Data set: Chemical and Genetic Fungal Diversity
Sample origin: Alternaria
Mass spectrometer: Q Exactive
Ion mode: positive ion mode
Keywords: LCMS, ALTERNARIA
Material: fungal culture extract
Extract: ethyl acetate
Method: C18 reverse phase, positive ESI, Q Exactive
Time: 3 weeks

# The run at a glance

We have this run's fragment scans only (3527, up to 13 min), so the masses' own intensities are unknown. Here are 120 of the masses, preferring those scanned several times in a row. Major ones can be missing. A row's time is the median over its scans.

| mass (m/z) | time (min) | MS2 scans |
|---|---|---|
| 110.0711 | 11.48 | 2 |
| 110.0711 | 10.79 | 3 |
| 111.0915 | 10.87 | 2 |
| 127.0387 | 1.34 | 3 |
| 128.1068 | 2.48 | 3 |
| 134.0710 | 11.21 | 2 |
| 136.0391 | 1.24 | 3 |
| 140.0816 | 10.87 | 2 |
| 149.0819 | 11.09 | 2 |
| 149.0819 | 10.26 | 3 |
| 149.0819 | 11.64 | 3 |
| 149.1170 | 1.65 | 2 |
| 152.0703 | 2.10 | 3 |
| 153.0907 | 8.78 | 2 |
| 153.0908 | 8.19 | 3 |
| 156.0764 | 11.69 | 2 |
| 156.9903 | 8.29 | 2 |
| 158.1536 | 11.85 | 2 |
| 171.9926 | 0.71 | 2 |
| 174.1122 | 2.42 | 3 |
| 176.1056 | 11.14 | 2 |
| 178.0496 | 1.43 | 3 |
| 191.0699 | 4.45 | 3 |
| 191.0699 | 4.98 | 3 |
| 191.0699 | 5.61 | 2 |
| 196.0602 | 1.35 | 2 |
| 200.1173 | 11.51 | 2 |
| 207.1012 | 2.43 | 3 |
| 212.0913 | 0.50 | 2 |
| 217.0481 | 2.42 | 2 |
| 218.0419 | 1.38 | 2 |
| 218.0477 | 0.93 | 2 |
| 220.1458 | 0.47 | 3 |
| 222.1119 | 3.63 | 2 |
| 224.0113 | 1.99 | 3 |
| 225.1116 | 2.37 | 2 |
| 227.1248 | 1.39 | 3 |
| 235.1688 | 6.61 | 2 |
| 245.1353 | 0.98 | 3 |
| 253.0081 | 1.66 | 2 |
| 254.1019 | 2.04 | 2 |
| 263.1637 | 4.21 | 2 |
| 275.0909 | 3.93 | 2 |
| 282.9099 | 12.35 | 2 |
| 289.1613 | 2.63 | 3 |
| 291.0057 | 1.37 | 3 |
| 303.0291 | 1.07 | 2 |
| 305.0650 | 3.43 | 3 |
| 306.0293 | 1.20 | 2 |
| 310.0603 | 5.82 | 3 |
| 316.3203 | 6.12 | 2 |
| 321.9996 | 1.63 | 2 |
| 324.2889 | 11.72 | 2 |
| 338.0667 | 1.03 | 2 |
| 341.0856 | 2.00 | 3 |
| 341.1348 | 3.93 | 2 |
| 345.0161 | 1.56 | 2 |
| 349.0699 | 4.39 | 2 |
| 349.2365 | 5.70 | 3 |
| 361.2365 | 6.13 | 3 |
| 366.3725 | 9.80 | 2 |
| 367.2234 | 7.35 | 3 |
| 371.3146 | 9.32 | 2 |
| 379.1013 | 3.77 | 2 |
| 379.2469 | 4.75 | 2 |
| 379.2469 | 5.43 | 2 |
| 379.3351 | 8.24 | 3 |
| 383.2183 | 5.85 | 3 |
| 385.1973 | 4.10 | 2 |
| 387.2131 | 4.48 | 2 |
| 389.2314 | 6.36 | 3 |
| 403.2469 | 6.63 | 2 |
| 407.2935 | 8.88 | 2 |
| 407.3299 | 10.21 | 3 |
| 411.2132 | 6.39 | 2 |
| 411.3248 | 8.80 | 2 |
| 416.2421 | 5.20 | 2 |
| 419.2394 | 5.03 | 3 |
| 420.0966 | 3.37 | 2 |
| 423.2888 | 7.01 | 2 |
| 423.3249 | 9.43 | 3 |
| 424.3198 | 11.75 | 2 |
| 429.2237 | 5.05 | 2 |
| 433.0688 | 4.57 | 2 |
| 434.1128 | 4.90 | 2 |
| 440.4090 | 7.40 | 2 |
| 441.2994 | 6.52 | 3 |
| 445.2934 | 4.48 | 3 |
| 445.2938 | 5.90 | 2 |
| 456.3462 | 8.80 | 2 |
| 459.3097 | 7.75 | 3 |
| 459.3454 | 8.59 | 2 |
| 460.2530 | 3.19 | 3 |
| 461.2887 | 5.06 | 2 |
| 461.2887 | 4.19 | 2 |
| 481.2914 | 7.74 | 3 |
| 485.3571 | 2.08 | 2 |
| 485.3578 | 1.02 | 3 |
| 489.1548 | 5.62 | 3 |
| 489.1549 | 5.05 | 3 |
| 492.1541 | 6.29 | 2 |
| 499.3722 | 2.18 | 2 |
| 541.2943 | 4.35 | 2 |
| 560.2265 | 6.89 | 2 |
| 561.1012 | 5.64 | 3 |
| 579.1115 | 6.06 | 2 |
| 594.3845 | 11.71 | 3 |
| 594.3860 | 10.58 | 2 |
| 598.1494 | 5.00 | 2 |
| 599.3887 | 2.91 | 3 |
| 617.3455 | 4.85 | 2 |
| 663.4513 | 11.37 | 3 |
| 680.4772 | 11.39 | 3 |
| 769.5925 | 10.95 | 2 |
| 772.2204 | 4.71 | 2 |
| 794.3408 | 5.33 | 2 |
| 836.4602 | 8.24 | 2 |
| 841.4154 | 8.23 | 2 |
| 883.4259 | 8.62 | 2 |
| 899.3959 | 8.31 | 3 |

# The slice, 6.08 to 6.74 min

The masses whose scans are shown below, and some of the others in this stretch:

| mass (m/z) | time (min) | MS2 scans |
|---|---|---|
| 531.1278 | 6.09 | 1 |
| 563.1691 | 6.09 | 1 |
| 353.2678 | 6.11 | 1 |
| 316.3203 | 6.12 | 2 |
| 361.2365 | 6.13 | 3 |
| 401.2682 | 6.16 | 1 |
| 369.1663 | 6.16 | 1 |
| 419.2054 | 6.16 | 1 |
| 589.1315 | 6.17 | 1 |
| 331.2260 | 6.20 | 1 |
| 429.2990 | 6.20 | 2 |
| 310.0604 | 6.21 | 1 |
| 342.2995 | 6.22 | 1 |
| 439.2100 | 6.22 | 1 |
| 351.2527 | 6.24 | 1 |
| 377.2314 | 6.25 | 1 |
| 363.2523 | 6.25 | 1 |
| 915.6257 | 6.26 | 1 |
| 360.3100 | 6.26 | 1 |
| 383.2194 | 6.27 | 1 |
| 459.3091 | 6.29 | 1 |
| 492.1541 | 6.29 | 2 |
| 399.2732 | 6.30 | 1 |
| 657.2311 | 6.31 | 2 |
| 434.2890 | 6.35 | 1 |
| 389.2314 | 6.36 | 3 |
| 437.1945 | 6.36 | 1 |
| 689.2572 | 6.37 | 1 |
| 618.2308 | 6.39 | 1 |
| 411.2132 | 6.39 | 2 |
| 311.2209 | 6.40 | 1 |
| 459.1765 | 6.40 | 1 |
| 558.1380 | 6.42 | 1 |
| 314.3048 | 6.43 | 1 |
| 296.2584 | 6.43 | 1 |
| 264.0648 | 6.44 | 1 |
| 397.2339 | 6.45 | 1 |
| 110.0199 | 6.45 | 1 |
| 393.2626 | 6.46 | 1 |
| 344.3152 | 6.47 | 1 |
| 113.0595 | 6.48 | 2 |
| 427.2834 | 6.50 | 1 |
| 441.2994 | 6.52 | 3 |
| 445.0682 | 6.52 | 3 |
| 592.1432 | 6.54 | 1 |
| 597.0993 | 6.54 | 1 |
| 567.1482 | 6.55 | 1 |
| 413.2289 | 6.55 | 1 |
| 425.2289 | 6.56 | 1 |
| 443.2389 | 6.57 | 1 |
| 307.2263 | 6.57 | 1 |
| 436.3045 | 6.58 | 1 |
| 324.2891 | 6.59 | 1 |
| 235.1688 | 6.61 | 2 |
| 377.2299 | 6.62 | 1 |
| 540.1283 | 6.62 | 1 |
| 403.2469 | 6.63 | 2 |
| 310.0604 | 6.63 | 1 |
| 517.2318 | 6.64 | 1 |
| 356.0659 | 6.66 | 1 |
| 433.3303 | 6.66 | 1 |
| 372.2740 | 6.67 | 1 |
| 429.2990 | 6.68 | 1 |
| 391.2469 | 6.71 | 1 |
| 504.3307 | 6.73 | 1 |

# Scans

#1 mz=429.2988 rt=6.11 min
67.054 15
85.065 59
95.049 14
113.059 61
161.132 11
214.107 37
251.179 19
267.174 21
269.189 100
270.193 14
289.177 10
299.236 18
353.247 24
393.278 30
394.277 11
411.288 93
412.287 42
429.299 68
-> Composition C27H41O4+; not identified further. (p = 1.00).
Peaks:
- 67.054 C5H7+
- 85.065 C5H9O+
- 95.049 C6H7O+
- 113.059 C6H9O2+
- 161.132 C12H17+
- 251.179 C19H23+ (C8H18O4 lost)
- 267.174 C19H23O+ (C8H18O3 lost)
- 269.189 C19H25O+ (C8H16O3 lost)
- 299.236 C21H31O+ (C6H10O3 lost)
- 353.247 C24H33O2+ (C3H8O2 lost)
- 393.278 C27H37O2+ (2 H2O lost)
- 411.288 C27H39O3+ (H2O lost)
- 429.299 C27H41O4+ (precursor)

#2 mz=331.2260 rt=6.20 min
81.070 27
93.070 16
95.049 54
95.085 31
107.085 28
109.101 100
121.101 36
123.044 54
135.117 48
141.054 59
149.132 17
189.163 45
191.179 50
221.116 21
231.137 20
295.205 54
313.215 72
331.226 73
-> Composition C21H31O3+; not identified further. (p = 1.00). Class: Prenol lipids.
Peaks:
- 81.070 C6H9+
- 93.070 C7H9+
- 95.049 C6H7O+
- 95.085 C7H11+
- 107.085 C8H11+
- 109.101 C8H13+
- 121.101 C9H13+
- 123.044 C7H7O2+
- 135.117 C10H15+ (C11H16O3 lost)
- 141.054 C7H9O3+ (C14H22 lost)
- 149.132 C11H17+ (C10H14O3 lost)
- 189.163 C14H21+ (C7H10O3 lost)
- 191.179 C14H23+ (C7H8O3 lost)
- 221.116 C13H17O3+ (C8H14 lost)
- 231.137 C15H19O2+ (C6H12O lost)
- 295.205 C21H27O+ (2 H2O lost)
- 313.215 C21H29O2+ (H2O lost)
- 331.226 C21H31O3+ (precursor)

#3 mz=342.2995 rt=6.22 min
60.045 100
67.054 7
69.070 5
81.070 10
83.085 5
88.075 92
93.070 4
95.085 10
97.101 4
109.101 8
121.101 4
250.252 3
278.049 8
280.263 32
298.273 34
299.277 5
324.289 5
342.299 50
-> Tentative composition C20H40NO3+. (p = 0.81).
Peaks:
- 60.045 C2H6NO+
- 67.054 C5H7+
- 69.070 C5H9+
- 81.070 C6H9+
- 83.085 C6H11+
- 88.075 C4H10NO+
- 95.085 C7H11+
- 109.101 C8H13+
- 280.263 C18H34NO+ (C2H6O2 lost)
- 298.273 C18H36NO2+ (C2H4O lost)
- 324.289 C20H38NO2+ (H2O lost)
- 342.299 C20H40NO3+ (precursor)

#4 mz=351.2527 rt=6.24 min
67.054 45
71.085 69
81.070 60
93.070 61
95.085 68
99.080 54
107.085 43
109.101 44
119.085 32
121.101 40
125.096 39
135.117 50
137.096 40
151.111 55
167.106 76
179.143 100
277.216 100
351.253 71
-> Composition C21H35O4+; not identified further. (p = 1.00).
Peaks:
- 67.054 C5H7+
- 71.085 C5H11+
- 81.070 C6H9+
- 93.070 C7H9+
- 95.085 C7H11+
- 99.080 C6H11O+
- 107.085 C8H11+
- 109.101 C8H13+
- 119.085 C9H11+
- 121.101 C9H13+
- 125.096 C8H13O+
- 135.117 C10H15+
- 137.096 C9H13O+
- 151.111 C10H15O+
- 167.106 C10H15O2+ (C11H20O2 lost)
- 179.143 C12H19O+ (C9H16O3 lost)
- 277.216 C18H29O2+ (C3H6O2 lost)
- 351.253 C21H35O4+ (precursor)

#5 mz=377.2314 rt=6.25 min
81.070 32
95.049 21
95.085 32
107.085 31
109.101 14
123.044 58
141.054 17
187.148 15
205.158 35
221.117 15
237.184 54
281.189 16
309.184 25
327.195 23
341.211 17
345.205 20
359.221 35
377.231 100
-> Composition C22H33O5+; not identified further. (p = 1.00).
Peaks:
- 81.070 C6H9+
- 95.049 C6H7O+
- 95.085 C7H11+
- 107.085 C8H11+
- 109.101 C8H13+
- 123.044 C7H7O2+
- 141.054 C7H9O3+
- 187.148 C14H19+ (C8H14O5 lost)
- 205.158 C14H21O+ (C8H12O4 lost)
- 221.117 C13H17O3+ (C9H16O2 lost)
- 237.184 C15H25O2+ (C7H8O3 lost)
- 281.189 C20H25O+
- 309.184 C21H25O2+
- 327.195 C21H27O3+
- 341.211 C22H29O3+ (2 H2O lost)
- 345.205 C21H29O4+ (CH4O lost)
- 359.221 C22H31O4+ (H2O lost)
- 377.231 C22H33O5+ (precursor)

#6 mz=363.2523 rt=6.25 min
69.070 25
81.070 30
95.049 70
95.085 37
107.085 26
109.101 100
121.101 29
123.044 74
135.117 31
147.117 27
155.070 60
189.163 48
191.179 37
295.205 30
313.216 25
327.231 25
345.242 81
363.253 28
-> Composition C22H35O4+; not identified further. (p = 1.00).
Peaks:
- 69.070 C5H9+
- 81.070 C6H9+
- 95.049 C6H7O+
- 95.085 C7H11+
- 107.085 C8H11+
- 109.101 C8H13+
- 121.101 C9H13+
- 123.044 C7H7O2+
- 135.117 C10H15+
- 147.117 C11H15+
- 155.070 C8H11O3+
- 189.163 C14H21+ (C8H14O4 lost)
- 191.179 C14H23+ (C8H12O4 lost)
- 295.205 C21H27O+
- 313.216 C21H29O2+
- 327.231 C22H31O2+ (2 H2O lost)
- 345.242 C22H33O3+ (H2O lost)
- 363.253 C22H35O4+ (precursor)

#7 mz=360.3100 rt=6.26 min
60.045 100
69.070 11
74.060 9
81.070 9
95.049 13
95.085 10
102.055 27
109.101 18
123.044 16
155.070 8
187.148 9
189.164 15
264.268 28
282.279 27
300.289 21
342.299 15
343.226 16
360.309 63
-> Composition C20H42NO4+; not identified further. (p = 1.00).
Peaks:
- 60.045 C2H6NO+
- 69.070 C5H9+
- 74.060 C3H8NO+
- 81.070 C6H9+
- 95.049 C6H7O+
- 95.085 C7H11+
- 102.055 C4H8NO2+
- 109.101 C8H13+
- 123.044 C7H7O2+
- 155.070 C8H11O3+
- 187.148 C14H19+
- 189.164 C14H21+
- 264.268 C18H34N+
- 282.279 C18H36NO+ (C2H6O3 lost)
- 300.289 C18H38NO2+ (C2H4O2 lost)
- 342.299 C20H40NO3+ (H2O lost)
- 360.309 C20H42NO4+ (precursor)

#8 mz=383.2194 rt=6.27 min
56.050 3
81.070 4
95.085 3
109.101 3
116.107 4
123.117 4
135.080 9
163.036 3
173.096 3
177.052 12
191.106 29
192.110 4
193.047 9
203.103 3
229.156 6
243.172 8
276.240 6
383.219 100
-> Likely formula C22H32O4 ([M+Na]+, ion C22H32NaO4+). (p = 0.94).
Peaks:
- 81.070 C6H9+
- 95.085 C7H11+
- 109.101 C8H13+
- 123.117 C9H15+
- 135.080 C9H11O+
- 163.036 C7H8NaO3+
- 173.096 C12H13O+
- 177.052 C8H10NaO3+
- 191.106 C12H15O2+ (C10H17NaO2 lost)
- 193.047 C8H10NaO4+ (C14H22 lost)
- 203.103 C11H16NaO2+ (C11H16O2 lost)
- 229.156 C14H22NaO+ (C8H10O3 lost)
- 243.172 C15H24NaO+ (C7H8O3 lost)
- 383.219 C22H32NaO4+ (precursor)

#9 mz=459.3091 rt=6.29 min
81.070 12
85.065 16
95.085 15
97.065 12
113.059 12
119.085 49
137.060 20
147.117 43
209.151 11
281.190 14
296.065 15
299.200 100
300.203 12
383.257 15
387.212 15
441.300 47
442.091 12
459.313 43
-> Composition C28H43O5+; not identified further. (p = 0.98).
Peaks:
- 81.070 C6H9+
- 85.065 C5H9O+
- 95.085 C7H11+
- 97.065 C6H9O+
- 113.059 C6H9O2+
- 119.085 C9H11+
- 137.060 C8H9O2+
- 147.117 C11H15+
- 281.190 C20H25O+ (C8H18O4 lost)
- 299.200 C20H27O2+ (C8H16O3 lost)
- 383.257 C25H35O3+ (C3H8O2 lost)
- 441.300 C28H41O4+ (H2O lost)
- 459.313 C28H43O5+ (precursor)

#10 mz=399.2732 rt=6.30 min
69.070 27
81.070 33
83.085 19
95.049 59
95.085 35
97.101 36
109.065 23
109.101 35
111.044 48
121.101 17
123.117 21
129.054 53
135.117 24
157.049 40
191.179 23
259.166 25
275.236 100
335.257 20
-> Likely formula C22H38O6 ([M+H]+, ion C22H39O6+). (p = 0.78).
Peaks:
- 69.070 C5H9+
- 81.070 C6H9+
- 83.085 C6H11+
- 95.049 C6H7O+
- 95.085 C7H11+
- 97.101 C7H13+
- 109.065 C7H9O+
- 109.101 C8H13+
- 111.044 C6H7O2+
- 121.101 C9H13+
- 123.117 C9H15+
- 129.054 C6H9O3+
- 135.117 C10H15+
- 157.049 C7H9O4+
- 191.179 C14H23+
- 275.236 C19H31O+ (C3H8O5 lost)
- 335.257 C21H35O3+ (CH2O2 + H2O lost)

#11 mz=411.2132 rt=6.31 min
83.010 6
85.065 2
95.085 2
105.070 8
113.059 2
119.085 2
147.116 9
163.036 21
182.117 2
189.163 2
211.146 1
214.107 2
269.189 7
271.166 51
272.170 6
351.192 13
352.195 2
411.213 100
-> Likely formula C23H32O5 ([M+Na]+, ion C23H32NaO5+). (p = 0.93).
Chance of each structure for C23H32O5 [M+Na]+:
- Tricycloalternarene b, CC(=O)OCC(C)=CCCC(C)C1=CCC2(C)OC3=C(CC12)C(=O)C(O)CC3 11%
- not listed 89%
Peaks:
- 83.010 C2H4NaO2+
- 105.070 C8H9+
- 147.116 C11H15+
- 163.036 C7H8NaO3+
- 189.163 C14H21+
- 269.189 C19H25O+ (C4H7NaO4 lost)
- 271.166 C16H24NaO2+ (C7H8O3 lost)
- 351.192 C21H28NaO3+ (C2H4O2 lost)
- 411.213 C23H32NaO5+ (precursor)

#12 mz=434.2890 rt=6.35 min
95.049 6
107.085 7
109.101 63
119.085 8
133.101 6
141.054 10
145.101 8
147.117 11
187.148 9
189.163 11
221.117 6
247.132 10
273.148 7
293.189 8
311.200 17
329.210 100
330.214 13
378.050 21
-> Likely formula C25H36O5 ([M+NH4]+, ion C25H40NO5+). (p = 0.93).
Peaks:
- 95.049 C6H7O+
- 107.085 C8H11+
- 109.101 C8H13+
- 119.085 C9H11+
- 133.101 C10H13+
- 141.054 C7H9O3+
- 145.101 C11H13+
- 147.117 C11H15+
- 187.148 C14H19+
- 189.163 C14H21+
- 221.117 C13H17O3+
- 247.132 C15H19O3+ (C10H21NO2 lost)
- 273.148 C17H21O3+ (C8H19NO2 lost)
- 329.210 C21H29O3+ (C4H11NO2 lost)

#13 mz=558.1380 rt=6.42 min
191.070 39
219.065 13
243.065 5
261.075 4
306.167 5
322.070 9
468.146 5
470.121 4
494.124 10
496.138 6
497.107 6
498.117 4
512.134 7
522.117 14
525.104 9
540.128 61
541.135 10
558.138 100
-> Likely formula C30H23NO10 ([M+H]+, ion C30H24NO10+). (p = 0.92).
Peaks:
- 191.070 C11H11O3+
- 219.065 C12H11O4+
- 243.065 C14H11O4+
- 261.075 C14H13O5+
- 322.070 C18H12NO5+
- 494.124 C29H20NO7+ (CH2O2 + H2O lost)
- 496.138 C29H22NO7+ (CH2O3 lost)
- 498.117 C28H20NO8+ (C2H4O2 lost)
- 512.134 C29H22NO8+ (CH2O2 lost)
- 522.117 C30H20NO8+ (2 H2O lost)
- 525.104 C29H19NO9+•
- 540.128 C30H22NO9+ (H2O lost)
- 541.135 C30H23NO9+•
- 558.138 C30H24NO10+ (precursor)

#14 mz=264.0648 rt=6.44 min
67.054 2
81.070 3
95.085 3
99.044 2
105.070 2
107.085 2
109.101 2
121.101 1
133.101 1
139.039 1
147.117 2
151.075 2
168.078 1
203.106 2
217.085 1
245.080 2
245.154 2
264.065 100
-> Low-mass fragments fit 151.075 C9H11O2+, 139.039 C7H7O3+, 109.101 C8H13+, 107.085 C8H11+, 105.070 C8H9+, 99.044 C5H7O2+, 95.085 C7H11+, 81.070 C6H9+, 67.054 C5H7+. No confident formula. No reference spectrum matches.

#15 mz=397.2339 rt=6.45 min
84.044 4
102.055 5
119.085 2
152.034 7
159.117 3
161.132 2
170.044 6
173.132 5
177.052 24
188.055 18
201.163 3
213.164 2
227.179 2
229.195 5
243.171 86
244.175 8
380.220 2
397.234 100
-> Likely formula C23H34O4 ([M+Na]+, ion C23H34NaO4+). (p = 0.98). Class: Prenol lipids.
Peaks:
- 173.132 C13H17+
- 177.052 C8H10NaO3+
- 229.195 C17H25+ (C6H9NaO4 lost)
- 243.171 C15H24NaO+ (C8H10O3 lost)
- 397.234 C23H34NaO4+ (precursor)

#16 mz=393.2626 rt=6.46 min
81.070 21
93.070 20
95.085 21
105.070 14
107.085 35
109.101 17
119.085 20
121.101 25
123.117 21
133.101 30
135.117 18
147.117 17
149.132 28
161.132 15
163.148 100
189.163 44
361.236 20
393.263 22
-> The ion is best explained as C23H37O5+.
Peaks:
- 81.070 C6H9+
- 93.070 C7H9+
- 95.085 C7H11+
- 105.070 C8H9+
- 107.085 C8H11+
- 109.101 C8H13+
- 119.085 C9H11+
- 121.101 C9H13+
- 123.117 C9H15+
- 133.101 C10H13+
- 135.117 C10H15+
- 147.117 C11H15+
- 149.132 C11H17+
- 161.132 C12H17+
- 163.148 C12H19+
- 189.163 C14H21+
- 361.236 C22H33O4+ (CH4O lost)
- 393.263 C23H37O5+ (precursor)

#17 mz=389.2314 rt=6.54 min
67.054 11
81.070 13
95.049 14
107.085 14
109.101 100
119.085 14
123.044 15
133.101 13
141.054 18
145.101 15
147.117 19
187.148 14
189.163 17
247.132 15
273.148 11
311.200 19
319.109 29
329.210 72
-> This mass peaks at the same time as that of scan 11, and together they fit one molecule, C23H32O5, as [M+Na]+ there and [M+H]+ here. That would make the ion C23H33O5+.
Peaks:
- 67.054 C5H7+
- 81.070 C6H9+
- 95.049 C6H7O+
- 107.085 C8H11+
- 109.101 C8H13+
- 119.085 C9H11+
- 123.044 C7H7O2+
- 133.101 C10H13+
- 141.054 C7H9O3+
- 145.101 C11H13+
- 147.117 C11H15+
- 187.148 C14H19+
- 189.163 C14H21+
- 247.132 C15H19O3+ (C8H14O2 lost)
- 273.148 C17H21O3+ (C6H12O2 lost)
- 311.200 C21H27O2+ (C2H6O3 lost)
- 329.210 C21H29O3+ (C2H4O2 lost)

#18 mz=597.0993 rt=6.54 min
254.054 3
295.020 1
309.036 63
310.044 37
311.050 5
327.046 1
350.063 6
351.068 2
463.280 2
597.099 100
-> Tentative composition C30H22NaO12+. (p = 0.68).
Peaks:
- 309.036 C15H10NaO6+
- 310.044 C15H11NaO6+•
- 597.099 C30H22NaO12+ (precursor)

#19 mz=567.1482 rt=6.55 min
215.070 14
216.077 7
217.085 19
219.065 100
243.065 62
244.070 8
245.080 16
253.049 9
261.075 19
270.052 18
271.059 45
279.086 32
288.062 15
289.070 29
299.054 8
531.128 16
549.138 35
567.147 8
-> Likely formula C29H26O12 ([M+H]+, ion C29H27O12+). (p = 0.82).
Peaks:
- 215.070 C13H11O3+
- 217.085 C13H13O3+
- 219.065 C12H11O4+
- 243.065 C14H11O4+
- 245.080 C14H13O4+
- 253.049 C15H9O4+
- 261.075 C14H13O5+
- 270.052 C15H10O5+•
- 271.059 C15H11O5+
- 279.086 C14H15O6+
- 288.062 C15H12O6+•
- 289.070 C15H13O6+
- 299.054 C16H11O6+
- 531.128 C29H23O10+ (2 H2O lost)
- 549.138 C29H25O11+ (H2O lost)
- 567.147 C29H27O12+ (precursor)

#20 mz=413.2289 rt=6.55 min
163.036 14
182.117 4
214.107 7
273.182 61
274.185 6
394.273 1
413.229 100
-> Tentatively Tricycloalternarene D, CC(=O)COC(C)CCCC(C)C1=CCC2(C)OC3=C(CC12)C(=O)C(O)CC3 or a related isomer (C23H34O5, [M+Na]+). (p = 0.51).
Chance of each structure for C23H34O5 [M+Na]+:
- Tricycloalternarene D, CC(=O)COC(C)CCCC(C)C1=CCC2(C)OC3=C(CC12)C(=O)C(O)CC3 42%
- CC(=O)OCC(C)CCCC(C)C1=CCC2(C)OC3=C(CC12)C(=O)C(O)CC3 10%
- not listed 48%
Peaks:
- 163.036 C7H8NaO3+
- 273.182 C16H26NaO2+ (C7H8O3 lost)
- 413.229 C23H34NaO5+ (precursor)

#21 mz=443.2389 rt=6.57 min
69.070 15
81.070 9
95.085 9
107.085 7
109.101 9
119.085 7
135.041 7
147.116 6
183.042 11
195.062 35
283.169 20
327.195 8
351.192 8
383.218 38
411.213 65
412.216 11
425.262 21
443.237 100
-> Losses from the precursor: CH4O to 411.213, C2H4O2 to 383.218. Low-mass fragments fit 147.116 C11H15+, 119.085 C9H11+, 109.101 C8H13+, 107.085 C8H11+, 95.085 C7H11+, 81.070 C6H9+, 69.070 C5H9+. Formula candidates: C24H36NaO6+, score 0.08. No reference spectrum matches.

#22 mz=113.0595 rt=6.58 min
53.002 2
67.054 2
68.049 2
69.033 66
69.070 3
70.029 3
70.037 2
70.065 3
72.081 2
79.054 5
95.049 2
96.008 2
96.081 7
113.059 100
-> Tentatively (Hydroxyethyl)methacrylate, C=C(C)C(=O)OCCO (C6H10O3, [M+H-H2O]+). (p = 0.67).
Chance of each structure for C6H10O3 [M+H-H2O]+:
- (Hydroxyethyl)methacrylate, C=C(C)C(=O)OCCO 67%
- not listed 33%
Peaks:
- 69.033 C4H5O+ (C2H4O lost)
- 69.070 C5H9+ (CO2 lost)
- 113.059 C6H9O2+ (precursor)

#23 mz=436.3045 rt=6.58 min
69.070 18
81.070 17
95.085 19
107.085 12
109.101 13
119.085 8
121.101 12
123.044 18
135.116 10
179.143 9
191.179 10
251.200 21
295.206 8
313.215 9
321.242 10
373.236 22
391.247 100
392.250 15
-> Likely formula C25H38O5 ([M+NH4]+, ion C25H42NO5+). (p = 0.77).
Peaks:
- 69.070 C5H9+
- 81.070 C6H9+
- 95.085 C7H11+
- 107.085 C8H11+
- 109.101 C8H13+
- 119.085 C9H11+
- 121.101 C9H13+
- 123.044 C7H7O2+
- 135.116 C10H15+
- 179.143 C12H19O+
- 191.179 C14H23+
- 251.200 C16H27O2+ (C9H15NO3 lost)
- 321.242 C20H33O3+ (C5H9NO2 lost)
- 373.236 C23H33O4+
- 391.247 C23H35O5+ (C2H7N lost)

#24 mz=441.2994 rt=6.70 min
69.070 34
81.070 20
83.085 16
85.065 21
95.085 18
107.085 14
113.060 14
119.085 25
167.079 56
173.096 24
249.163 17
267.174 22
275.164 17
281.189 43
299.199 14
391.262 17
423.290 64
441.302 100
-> Losses from the precursor: H2O to 423.290. Low-mass fragments fit 119.085 C9H11+, 113.060 C6H9O2+, 107.085 C8H11+, 95.085 C7H11+, 85.065 C5H9O+, 83.085 C6H11+, 81.070 C6H9+, 69.070 C5H9+. No confident formula. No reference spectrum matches.

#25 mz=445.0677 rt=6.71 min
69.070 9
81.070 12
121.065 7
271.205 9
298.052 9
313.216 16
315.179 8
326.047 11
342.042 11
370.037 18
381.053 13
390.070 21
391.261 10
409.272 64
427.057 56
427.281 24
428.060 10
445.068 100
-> Tentative composition C20H17N2O8S+.

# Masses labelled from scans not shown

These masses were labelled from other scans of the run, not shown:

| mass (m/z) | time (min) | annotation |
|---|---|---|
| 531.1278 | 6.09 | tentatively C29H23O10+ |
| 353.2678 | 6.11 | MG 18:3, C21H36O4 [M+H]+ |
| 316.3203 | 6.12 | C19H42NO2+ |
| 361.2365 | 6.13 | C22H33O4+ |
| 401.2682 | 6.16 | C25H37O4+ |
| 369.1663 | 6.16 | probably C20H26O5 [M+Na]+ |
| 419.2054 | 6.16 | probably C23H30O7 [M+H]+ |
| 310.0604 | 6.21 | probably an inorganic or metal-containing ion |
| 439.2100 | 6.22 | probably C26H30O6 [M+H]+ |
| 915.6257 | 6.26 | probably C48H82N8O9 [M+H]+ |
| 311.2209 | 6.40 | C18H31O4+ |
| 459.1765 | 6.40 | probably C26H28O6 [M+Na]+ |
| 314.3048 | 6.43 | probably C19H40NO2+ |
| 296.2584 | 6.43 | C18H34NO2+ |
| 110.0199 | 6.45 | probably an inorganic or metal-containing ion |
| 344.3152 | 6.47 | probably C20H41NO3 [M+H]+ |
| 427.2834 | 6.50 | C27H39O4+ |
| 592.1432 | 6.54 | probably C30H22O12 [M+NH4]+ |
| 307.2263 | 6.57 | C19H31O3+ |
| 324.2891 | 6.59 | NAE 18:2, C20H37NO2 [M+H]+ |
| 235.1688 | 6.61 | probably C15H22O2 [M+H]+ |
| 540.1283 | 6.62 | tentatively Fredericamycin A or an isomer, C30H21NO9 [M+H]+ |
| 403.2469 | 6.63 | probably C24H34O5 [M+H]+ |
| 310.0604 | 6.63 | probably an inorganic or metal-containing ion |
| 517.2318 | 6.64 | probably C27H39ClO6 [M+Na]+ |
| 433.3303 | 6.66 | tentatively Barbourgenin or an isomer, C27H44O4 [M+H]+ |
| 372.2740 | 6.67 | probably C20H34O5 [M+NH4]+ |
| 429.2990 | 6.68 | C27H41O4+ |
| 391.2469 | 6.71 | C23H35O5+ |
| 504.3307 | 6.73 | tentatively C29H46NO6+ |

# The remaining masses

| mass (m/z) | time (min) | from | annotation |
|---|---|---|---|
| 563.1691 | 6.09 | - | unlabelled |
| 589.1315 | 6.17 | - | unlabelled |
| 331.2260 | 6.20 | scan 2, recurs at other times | C21H31O3+ (perhaps background, or a peak's tail) |
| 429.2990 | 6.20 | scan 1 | C27H41O4+ |
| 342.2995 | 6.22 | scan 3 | tentatively C20H40NO3+ |
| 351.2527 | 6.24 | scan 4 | C21H35O4+ |
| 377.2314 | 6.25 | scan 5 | C22H33O5+ |
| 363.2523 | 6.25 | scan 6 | C22H35O4+ |
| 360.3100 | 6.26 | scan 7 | C20H42NO4+ |
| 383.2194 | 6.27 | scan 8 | probably C22H32O4 [M+Na]+ |
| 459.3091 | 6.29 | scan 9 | C28H43O5+ |
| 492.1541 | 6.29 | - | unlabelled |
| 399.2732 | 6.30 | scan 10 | probably C22H38O6 [M+H]+ |
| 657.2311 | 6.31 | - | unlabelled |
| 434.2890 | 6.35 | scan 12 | probably C25H36O5 [M+NH4]+ |
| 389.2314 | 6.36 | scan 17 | probably C23H32O5 [M+H]+ |
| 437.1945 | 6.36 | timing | probably [M+H]+ of the molecule that gives 459.1765 (C26H28O6) |
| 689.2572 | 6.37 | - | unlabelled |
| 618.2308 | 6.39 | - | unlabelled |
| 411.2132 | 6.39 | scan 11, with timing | probably [M+Na]+ of the molecule that gives 389.2314 (C23H32O5) |
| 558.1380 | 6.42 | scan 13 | probably C30H23NO10 [M+H]+ |
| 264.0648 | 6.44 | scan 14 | unlabelled |
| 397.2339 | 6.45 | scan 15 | probably C23H34O4 [M+Na]+ |
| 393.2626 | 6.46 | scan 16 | C23H37O5+ |
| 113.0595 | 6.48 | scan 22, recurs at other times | tentatively (Hydroxyethyl)methacrylate, C6H10O3 [M+H-H2O]+, usually a lab contaminant (perhaps background, or a peak's tail) |
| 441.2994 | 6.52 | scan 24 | unlabelled |
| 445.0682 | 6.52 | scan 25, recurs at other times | tentatively C20H17N2O8S+ (perhaps background, or a peak's tail) |
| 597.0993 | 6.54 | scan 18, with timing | probably [M+Na]+ of the molecule that gives 592.1432 (C30H22O12) |
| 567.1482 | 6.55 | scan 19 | probably C29H26O12 [M+H]+ |
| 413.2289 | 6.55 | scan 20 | tentatively Tricycloalternarene D or an isomer, C23H34O5 [M+Na]+ |
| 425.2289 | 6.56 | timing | probably [M+Na]+ of the molecule that gives 403.2469 (C24H34O5) |
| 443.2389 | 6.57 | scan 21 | unlabelled |
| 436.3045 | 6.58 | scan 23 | probably C25H38O5 [M+NH4]+ |
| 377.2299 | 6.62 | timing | probably [M+Na]+ of the molecule that gives 372.2740 (C20H34O5) |
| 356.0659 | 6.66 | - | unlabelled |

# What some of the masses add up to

- At 6.36 min, 2 masses probably come from one molecule, C23H32O5: 389.2314 [M+H]+ and 411.2132 [M+Na]+.
- At 6.40 min, 2 masses probably come from one molecule, C26H28O6: 459.1765 [M+Na]+ and 437.1945 [M+H]+.
- At 6.54 min, 2 masses probably come from one molecule, C30H22O12: 592.1432 [M+NH4]+ and 597.0993 [M+Na]+.
- At 6.63 min, 2 masses probably come from one molecule, C24H34O5: 403.2469 [M+H]+ and 425.2289 [M+Na]+.
- At 6.67 min, 2 masses probably come from one molecule, C20H34O5: 372.2740 [M+NH4]+ and 377.2299 [M+Na]+.